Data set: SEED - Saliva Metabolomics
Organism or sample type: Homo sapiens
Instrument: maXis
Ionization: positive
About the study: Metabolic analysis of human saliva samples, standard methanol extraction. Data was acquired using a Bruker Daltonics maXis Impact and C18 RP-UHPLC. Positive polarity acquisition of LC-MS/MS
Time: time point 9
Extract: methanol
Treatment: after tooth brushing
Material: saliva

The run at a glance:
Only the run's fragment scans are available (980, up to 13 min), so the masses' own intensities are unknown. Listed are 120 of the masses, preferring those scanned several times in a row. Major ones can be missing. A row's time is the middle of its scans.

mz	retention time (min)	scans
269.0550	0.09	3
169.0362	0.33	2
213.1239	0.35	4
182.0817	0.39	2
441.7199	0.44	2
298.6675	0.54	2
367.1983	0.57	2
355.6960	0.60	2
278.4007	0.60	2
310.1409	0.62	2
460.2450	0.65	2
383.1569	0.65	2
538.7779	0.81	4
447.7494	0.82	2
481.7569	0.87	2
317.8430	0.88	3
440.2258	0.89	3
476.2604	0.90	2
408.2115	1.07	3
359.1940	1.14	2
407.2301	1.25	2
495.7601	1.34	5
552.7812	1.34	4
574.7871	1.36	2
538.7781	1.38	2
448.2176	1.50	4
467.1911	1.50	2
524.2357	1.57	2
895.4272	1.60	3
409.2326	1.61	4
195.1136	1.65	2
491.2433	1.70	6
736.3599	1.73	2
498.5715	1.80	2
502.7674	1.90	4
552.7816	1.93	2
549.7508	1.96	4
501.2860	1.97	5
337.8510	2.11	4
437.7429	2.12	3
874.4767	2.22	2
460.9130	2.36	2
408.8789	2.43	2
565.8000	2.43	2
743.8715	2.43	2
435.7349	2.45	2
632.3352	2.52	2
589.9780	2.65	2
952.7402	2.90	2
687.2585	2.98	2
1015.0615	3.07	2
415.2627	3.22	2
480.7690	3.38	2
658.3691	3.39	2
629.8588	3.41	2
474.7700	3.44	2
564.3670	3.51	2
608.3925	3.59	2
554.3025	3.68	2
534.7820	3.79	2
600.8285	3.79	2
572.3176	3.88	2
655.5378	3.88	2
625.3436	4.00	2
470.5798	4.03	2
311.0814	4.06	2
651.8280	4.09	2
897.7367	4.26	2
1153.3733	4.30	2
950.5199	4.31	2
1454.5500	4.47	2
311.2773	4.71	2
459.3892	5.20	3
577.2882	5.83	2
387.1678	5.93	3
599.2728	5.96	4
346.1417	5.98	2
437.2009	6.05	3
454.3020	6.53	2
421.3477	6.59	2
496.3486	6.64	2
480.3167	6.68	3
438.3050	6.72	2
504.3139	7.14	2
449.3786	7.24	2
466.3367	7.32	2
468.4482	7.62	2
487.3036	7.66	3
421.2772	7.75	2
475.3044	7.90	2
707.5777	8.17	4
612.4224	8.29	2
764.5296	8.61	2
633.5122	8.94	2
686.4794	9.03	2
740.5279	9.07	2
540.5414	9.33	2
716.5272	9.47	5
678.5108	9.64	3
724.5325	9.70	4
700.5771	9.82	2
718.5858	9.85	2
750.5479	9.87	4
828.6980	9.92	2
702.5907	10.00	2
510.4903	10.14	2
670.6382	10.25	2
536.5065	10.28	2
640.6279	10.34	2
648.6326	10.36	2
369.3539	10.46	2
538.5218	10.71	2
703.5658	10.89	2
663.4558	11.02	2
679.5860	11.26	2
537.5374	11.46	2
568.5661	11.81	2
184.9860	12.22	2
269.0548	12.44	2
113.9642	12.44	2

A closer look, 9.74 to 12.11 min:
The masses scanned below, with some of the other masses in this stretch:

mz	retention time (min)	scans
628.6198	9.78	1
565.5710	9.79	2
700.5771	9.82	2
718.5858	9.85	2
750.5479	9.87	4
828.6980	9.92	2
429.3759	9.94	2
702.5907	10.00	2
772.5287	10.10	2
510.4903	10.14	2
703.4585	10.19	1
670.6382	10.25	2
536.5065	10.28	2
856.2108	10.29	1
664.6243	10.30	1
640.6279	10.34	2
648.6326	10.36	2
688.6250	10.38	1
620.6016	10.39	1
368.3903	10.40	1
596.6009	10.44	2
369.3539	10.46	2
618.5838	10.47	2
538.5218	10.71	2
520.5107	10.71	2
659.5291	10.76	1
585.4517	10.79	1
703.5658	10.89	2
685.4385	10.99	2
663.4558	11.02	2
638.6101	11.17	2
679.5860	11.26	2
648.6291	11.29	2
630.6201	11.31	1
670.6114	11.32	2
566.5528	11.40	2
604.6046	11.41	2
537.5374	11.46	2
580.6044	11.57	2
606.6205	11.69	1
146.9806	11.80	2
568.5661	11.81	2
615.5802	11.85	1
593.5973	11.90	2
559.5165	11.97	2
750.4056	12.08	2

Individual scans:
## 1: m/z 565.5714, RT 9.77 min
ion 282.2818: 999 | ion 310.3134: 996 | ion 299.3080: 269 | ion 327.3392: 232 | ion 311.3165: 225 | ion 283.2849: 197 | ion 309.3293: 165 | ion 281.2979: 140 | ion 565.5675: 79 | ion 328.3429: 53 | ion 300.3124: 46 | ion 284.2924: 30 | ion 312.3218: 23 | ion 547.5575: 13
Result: Tentatively N-[2-(hexadecanoylamino)ethyl]octadecanamide, CCCCCCCCCCCCCCCCCC(=O)NCCNC(=O)CCCCCCCCCCCCCCC or a related isomer (C36H72N2O2, [M+H]+). This scan alone may not settle the call.
Peak formulas, by exact mass: 565.5675: C36H73N2O2+ (precursor); 327.3392: C20H43N2O+; 310.3134: C20H40NO+; 309.3293: C20H41N2+; 299.3080: C18H39N2O+; 282.2818: C18H36NO+; 281.2979: C18H37N2+

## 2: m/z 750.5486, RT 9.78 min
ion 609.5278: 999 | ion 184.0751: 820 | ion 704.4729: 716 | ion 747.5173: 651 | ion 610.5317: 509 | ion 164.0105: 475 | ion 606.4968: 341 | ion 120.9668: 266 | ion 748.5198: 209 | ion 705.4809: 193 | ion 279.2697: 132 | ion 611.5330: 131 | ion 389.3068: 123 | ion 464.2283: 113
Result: Ion formula probably C43H77NO7P+.
Peak formulas, by exact mass: 610.5317: C37H73NO3P+; 609.5278: C41H69O3+; 389.3068: C25H41O3+; 279.2697: C19H35O+; 164.0105: C4H7NO4P+

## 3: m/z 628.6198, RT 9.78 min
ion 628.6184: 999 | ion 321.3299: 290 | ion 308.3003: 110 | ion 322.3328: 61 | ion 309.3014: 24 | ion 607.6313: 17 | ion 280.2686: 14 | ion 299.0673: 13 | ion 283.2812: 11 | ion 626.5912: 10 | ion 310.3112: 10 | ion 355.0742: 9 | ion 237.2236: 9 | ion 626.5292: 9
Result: [M]+ of C41H78N3O; probably CCCCCCCCC=CCCCCCCCC(=O)NCC[N+]1(C)CCN=C1CCCCCCCC=CCCCCCCCC or a near isomer. Likely class: Fatty Acyls.
Peak formulas, by exact mass: 628.6184: C41H78N3O+ (precursor); 321.3299: C21H41N2+

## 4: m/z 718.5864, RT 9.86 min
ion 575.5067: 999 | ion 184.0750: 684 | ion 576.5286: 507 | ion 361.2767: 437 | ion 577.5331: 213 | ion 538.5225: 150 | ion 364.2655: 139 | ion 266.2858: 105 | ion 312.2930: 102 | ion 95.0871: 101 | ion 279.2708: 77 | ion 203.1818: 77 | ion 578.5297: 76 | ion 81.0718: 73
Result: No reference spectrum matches. Candidate ion formulas, none certain: C40H80NO9+ 0.71. The first would be C40H79NO9 as [M+H]+. Under C40H80NO9+: assigned product ions: 576.5286 C33H70NO6+, 575.5067 C37H67O4+, 538.5225 C34H68NO3+, 364.2655 C25H34NO+, 361.2767 C23H37O3+, 312.2930 C19H38NO2+, 279.2708 C19H35O+, 266.2858 C18H36N+, 203.1818 C15H23+, 184.0750 C12H10NO+, 95.0871 C7H11+, 81.0718 C6H9+. Precursor loses C6H12O6 to 538.5225.

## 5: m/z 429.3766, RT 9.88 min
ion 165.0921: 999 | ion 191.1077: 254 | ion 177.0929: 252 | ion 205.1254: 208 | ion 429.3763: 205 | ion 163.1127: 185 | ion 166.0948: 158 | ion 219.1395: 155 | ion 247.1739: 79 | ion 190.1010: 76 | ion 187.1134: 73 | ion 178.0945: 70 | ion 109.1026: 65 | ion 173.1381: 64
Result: Ion formula C29H49O2+; adduct and structure open. Likely class: Prenol lipids. This scan alone may not settle the call.
Peak formulas, by exact mass: 429.3763: C29H49O2+ (precursor); 219.1395: C14H19O2+; 205.1254: C13H17O2+; 191.1077: C12H15O2+; 187.1134: C13H15O+; 177.0929: C11H13O2+; 165.0921: C10H13O2+; 163.1127: C11H15O+; 109.1026: C8H13+

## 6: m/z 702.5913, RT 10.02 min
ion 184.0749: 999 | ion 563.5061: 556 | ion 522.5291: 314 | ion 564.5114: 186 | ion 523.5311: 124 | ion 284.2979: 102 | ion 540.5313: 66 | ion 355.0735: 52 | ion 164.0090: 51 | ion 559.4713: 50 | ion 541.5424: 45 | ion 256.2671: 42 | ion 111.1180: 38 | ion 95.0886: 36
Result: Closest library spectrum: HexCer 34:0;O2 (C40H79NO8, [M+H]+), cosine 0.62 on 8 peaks; too weak to name it. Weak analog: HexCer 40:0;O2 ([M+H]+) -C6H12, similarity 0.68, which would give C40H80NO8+. No confident formula. Precursor loses C6H12O6 to 522.5291.

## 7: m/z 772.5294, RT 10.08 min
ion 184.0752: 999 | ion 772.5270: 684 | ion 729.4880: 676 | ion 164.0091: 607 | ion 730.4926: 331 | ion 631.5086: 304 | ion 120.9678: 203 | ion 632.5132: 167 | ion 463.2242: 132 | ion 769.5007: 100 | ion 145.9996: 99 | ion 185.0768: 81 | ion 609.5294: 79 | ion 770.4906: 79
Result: Ion formula probably C43H76NNaO7P+. Likely class: Glycerophospholipids.
Peak formulas, by exact mass: 772.5270: C43H76NNaO7P+ (precursor); 729.4880: C41H71NaO7P+ (loss of C2H5N); 631.5086: C41H68NaO3+; 164.0091: C2H8NNaO4P+; 120.9678: C2H2O4P+

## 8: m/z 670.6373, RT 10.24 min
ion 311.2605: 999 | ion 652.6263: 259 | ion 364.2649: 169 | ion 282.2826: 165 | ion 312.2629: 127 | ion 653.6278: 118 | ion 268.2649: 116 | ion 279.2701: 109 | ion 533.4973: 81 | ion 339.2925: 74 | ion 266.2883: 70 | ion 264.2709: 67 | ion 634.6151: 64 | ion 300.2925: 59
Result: Probably Cer 41:0;O4, C41H83NO5, as [M+H]+.
Peak formulas, by exact mass: 652.6263: C41H82NO4+ (loss of H2O); 634.6151: C41H80NO3+ (loss of 2 H2O); 339.2925: C21H39O3+; 311.2605: C19H35O3+; 300.2925: C18H38NO2+; 282.2826: C18H36NO+; 279.2701: C19H35O+; 268.2649: C17H34NO+; 266.2883: C18H36N+; 264.2709: C18H34N+

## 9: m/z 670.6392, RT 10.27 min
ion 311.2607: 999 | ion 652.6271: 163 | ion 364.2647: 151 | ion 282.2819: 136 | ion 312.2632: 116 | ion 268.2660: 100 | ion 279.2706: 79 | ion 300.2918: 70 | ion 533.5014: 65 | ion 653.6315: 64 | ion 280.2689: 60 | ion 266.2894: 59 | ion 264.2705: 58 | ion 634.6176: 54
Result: Ion formula probably C41H84NO5+.
Peak formulas, by exact mass: 652.6271: C41H82NO4+ (loss of H2O); 634.6176: C41H80NO3+ (loss of 2 H2O); 311.2607: C19H35O3+; 300.2918: C18H38NO2+; 282.2819: C18H36NO+; 279.2706: C19H35O+; 268.2660: C17H34NO+; 264.2705: C18H34N+

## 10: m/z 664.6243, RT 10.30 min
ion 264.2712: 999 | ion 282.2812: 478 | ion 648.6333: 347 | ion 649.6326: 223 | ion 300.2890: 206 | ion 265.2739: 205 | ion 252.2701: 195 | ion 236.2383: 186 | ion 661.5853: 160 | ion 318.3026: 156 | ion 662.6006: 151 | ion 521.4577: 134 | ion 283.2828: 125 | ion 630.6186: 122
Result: C42H82NO4+; most likely C42H81NO4 as [M+H]+. No structure assigned.
Peak formulas, by exact mass: 521.4577: C33H61O4+; 318.3026: C18H40NO3+; 300.2890: C18H38NO2+; 282.2812: C18H36NO+; 264.2712: C18H34N+; 252.2701: C17H34N+; 236.2383: C16H30N+

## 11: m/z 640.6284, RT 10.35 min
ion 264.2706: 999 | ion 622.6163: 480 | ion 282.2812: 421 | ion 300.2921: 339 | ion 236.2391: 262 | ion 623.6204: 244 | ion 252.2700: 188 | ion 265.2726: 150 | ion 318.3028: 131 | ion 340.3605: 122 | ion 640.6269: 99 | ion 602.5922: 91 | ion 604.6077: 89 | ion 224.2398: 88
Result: Tentatively the lipid Cer 40:0;O3 (C40H81NO4, [M+H]+).
Peak formulas, by exact mass: 640.6269: C40H82NO4+ (precursor); 622.6163: C40H80NO3+ (loss of H2O); 604.6077: C40H78NO2+ (loss of 2 H2O); 340.3605: C22H46NO+; 318.3028: C18H40NO3+; 300.2921: C18H38NO2+; 282.2812: C18H36NO+; 264.2706: C18H34N+; 252.2700: C17H34N+; 236.2391: C16H30N+; 224.2398: C15H30N+

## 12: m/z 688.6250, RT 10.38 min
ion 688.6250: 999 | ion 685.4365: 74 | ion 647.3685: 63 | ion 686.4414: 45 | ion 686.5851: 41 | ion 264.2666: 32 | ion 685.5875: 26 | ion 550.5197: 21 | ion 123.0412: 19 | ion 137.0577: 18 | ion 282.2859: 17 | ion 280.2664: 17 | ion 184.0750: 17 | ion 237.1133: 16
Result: Ion formula C42H83NNaO4+; adduct and structure open. Another ion of the same compound would help confirm this.

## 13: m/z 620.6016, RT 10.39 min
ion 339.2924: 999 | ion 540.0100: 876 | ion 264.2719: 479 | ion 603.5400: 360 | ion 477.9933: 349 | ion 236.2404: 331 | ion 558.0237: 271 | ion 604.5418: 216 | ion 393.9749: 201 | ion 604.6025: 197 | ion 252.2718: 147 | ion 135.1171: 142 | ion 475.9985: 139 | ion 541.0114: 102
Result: Ion formula probably C40H78NO3+. Some main peaks are unassigned, so the spectrum may be mixed.

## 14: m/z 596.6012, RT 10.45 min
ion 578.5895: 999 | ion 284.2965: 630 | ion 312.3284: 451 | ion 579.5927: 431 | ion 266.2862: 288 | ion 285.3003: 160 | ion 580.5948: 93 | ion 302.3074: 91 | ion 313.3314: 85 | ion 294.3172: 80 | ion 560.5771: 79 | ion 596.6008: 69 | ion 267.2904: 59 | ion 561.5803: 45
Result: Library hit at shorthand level: Cer 38:0;O2 | C38H77NO3 | [M+H]+. (ceramide).
Peak formulas, by exact mass: 596.6008: C38H78NO3+ (precursor); 578.5895: C38H76NO2+ (loss of H2O); 560.5771: C38H74NO+ (loss of 2 H2O); 312.3284: C20H42NO+; 302.3074: C18H40NO2+; 294.3172: C20H40N+; 284.2965: C18H38NO+; 266.2862: C18H36N+

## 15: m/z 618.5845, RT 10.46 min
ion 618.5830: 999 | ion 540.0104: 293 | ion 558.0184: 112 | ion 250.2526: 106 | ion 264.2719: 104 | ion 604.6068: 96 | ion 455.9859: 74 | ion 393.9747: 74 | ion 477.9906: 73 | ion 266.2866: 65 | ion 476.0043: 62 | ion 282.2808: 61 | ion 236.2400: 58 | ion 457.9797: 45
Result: Elutes with scan 14, and together they fit one molecule, C38H77NO3, as [M+H]+ there and [M+Na]+ here. The ion is then C38H77NNaO3+.

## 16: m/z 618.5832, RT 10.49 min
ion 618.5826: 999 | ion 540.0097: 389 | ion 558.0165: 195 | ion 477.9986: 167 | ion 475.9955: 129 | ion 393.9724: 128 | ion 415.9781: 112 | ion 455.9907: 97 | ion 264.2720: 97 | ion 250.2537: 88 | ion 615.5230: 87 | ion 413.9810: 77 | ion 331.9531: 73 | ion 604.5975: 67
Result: Elutes with scan 14, and together they fit one molecule, C38H77NO3, as [M+H]+ there and [M+Na]+ here. So this ion is probably C38H77NNaO3+.

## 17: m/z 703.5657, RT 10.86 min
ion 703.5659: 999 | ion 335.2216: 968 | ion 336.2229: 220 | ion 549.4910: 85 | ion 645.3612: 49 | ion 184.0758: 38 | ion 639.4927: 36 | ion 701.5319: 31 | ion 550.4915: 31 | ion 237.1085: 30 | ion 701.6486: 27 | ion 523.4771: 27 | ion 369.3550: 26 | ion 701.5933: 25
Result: Ion formula probably C45H76NaO4+.

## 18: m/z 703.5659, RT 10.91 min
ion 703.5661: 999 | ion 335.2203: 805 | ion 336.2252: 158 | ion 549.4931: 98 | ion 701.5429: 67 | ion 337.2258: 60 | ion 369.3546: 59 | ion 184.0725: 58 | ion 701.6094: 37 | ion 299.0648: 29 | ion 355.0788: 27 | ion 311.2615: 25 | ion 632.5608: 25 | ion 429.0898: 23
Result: Ion formula probably C45H76NaO4+.

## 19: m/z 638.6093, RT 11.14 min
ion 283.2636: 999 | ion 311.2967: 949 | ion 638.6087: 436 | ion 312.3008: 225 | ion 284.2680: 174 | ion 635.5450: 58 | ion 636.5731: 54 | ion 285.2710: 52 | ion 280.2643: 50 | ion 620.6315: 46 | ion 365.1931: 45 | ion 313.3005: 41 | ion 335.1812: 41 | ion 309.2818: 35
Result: Ion formula probably C40H80NO4+.
Peak formulas, by exact mass: 638.6087: C40H80NO4+ (precursor); 311.2967: C20H39O2+; 283.2636: C18H35O2+; 280.2643: C18H34NO+

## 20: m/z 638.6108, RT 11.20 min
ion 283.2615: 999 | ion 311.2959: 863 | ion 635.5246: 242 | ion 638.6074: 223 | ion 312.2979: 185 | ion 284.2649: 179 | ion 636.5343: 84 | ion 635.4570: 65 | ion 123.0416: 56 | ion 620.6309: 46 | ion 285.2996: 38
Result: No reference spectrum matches. Candidate ion formulas, none certain: C40H80NO4+ 0.64. Under C40H80NO4+: assigned product ions: 311.2959 C20H39O2+, 283.2615 C18H35O2+.

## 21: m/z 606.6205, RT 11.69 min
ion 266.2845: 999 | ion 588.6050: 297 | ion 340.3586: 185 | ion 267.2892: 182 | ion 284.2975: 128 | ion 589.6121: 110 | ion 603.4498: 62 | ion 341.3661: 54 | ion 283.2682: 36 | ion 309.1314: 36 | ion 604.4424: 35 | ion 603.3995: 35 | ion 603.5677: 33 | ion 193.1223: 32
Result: C40H80NO2+; most likely C40H79NO2 as [M+H]+. No structure assigned.
Peak formulas, by exact mass: 588.6050: C40H78NO+ (loss of H2O); 340.3586: C22H46NO+; 284.2975: C18H38NO+; 266.2845: C18H36N+

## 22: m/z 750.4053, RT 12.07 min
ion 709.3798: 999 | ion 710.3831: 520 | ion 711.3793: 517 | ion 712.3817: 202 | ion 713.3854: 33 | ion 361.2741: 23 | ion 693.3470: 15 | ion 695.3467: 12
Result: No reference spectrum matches. Candidate ion formulas, none certain: C46H56NO8+ 0.16.

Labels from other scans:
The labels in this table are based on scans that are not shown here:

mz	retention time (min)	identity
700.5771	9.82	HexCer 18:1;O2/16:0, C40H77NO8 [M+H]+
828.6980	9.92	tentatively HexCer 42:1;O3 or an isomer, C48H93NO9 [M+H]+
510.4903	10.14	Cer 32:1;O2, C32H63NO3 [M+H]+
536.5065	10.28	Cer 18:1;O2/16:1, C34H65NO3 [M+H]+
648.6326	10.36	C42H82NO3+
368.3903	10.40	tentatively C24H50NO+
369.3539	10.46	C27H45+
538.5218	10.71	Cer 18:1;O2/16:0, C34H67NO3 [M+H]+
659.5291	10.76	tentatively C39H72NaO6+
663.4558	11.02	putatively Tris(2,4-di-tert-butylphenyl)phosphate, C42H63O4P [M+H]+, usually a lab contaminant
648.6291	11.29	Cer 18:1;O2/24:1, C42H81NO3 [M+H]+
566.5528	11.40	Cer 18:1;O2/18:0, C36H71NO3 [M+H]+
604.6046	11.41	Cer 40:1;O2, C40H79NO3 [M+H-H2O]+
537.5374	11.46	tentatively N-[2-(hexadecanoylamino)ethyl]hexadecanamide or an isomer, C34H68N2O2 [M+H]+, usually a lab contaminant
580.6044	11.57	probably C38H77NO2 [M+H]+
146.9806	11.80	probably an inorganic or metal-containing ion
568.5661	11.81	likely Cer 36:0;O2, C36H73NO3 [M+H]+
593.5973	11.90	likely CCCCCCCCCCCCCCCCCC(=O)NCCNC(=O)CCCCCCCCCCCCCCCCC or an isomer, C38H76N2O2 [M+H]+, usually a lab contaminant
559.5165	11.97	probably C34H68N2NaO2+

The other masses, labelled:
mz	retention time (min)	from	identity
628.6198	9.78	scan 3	likely CCCCCCCCC=CCCCCCCCC(=O)NCC[N+]1(C)CCN=C1CCCCCCCC=CCCCCCCCC or an isomer, C41H78N3O [M]+, usually a lab contaminant
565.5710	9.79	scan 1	tentatively N-[2-(hexadecanoylamino)ethyl]octadecanamide or an isomer, C36H72N2O2 [M+H]+, usually a lab contaminant
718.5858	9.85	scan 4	not assigned
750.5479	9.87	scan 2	tentatively C43H77NO7P+
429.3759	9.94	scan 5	probably C29H49O2+
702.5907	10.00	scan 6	not assigned
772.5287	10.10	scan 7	tentatively C43H76NNaO7P+
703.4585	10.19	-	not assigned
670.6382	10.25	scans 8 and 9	likely Cer 41:0;O4, C41H83NO5 [M+H]+
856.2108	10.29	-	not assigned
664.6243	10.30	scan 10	probably C42H81NO4 [M+H]+
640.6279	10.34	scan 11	tentatively Cer 40:0;O3, C40H81NO4 [M+H]+
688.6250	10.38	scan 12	probably C42H83NNaO4+
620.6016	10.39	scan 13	tentatively C40H78NO3+ (the spectrum may be mixed)
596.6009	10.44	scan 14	putatively Cer 38:0;O2, C38H77NO3 [M+H]+
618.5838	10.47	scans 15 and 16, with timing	probably [M+Na]+ of the molecule that gives 596.6009 (putatively Cer 38:0;O2)
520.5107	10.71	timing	probably [M+H-H2O]+ of the molecule that gives 538.5218 (Cer 18:1;O2/16:0)
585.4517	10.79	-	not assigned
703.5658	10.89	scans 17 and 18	tentatively C45H76NaO4+
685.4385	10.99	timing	probably [M+Na]+ of the molecule that gives 663.4558 (putatively Tris(2,4-di-tert-butylphenyl)phosphate), usually a lab contaminant
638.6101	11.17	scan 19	tentatively C40H80NO4+
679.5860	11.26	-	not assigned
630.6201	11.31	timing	probably [M+H-H2O]+ of the molecule that gives 648.6291 (Cer 18:1;O2/24:1)
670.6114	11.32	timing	probably [M+Na]+ of the molecule that gives 648.6291 (Cer 18:1;O2/24:1)
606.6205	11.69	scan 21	probably C40H79NO2 [M+H]+
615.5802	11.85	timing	probably [M+Na]+ of the molecule that gives 593.5973 (C38H76N2O2), usually a lab contaminant
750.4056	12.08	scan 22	not assigned

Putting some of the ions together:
- At 10.44 min, 2 masses probably come from one molecule, putatively Cer 38:0;O2 (C38H77NO3): 596.6009 [M+H]+ and 618.5838 [M+Na]+.
- At 10.71 min, 2 masses probably come from one molecule, Cer 18:1;O2/16:0 (C34H67NO3): 538.5218 [M+H]+ and 520.5107 [M+H-H2O]+.
- At 11.02 min, 2 masses probably come from one molecule, putatively Tris(2,4-di-tert-butylphenyl)phosphate (C42H63O4P), usually a lab contaminant: 663.4558 [M+H]+ and 685.4385 [M+Na]+.
- At 11.29 min, 3 masses probably come from one molecule, Cer 18:1;O2/24:1 (C42H81NO3): 648.6291 [M+H]+, 670.6114 [M+Na]+ and 630.6201 [M+H-H2O]+.
- At 11.90 min, 2 masses probably come from one molecule, likely CCCCCCCCCCCCCCCCCC(=O)NCCNC(=O)CCCCCCCCCCCCCCCCC or an isomer (C38H76N2O2), usually a lab contaminant: 593.5973 [M+H]+ and 615.5802 [M+Na]+.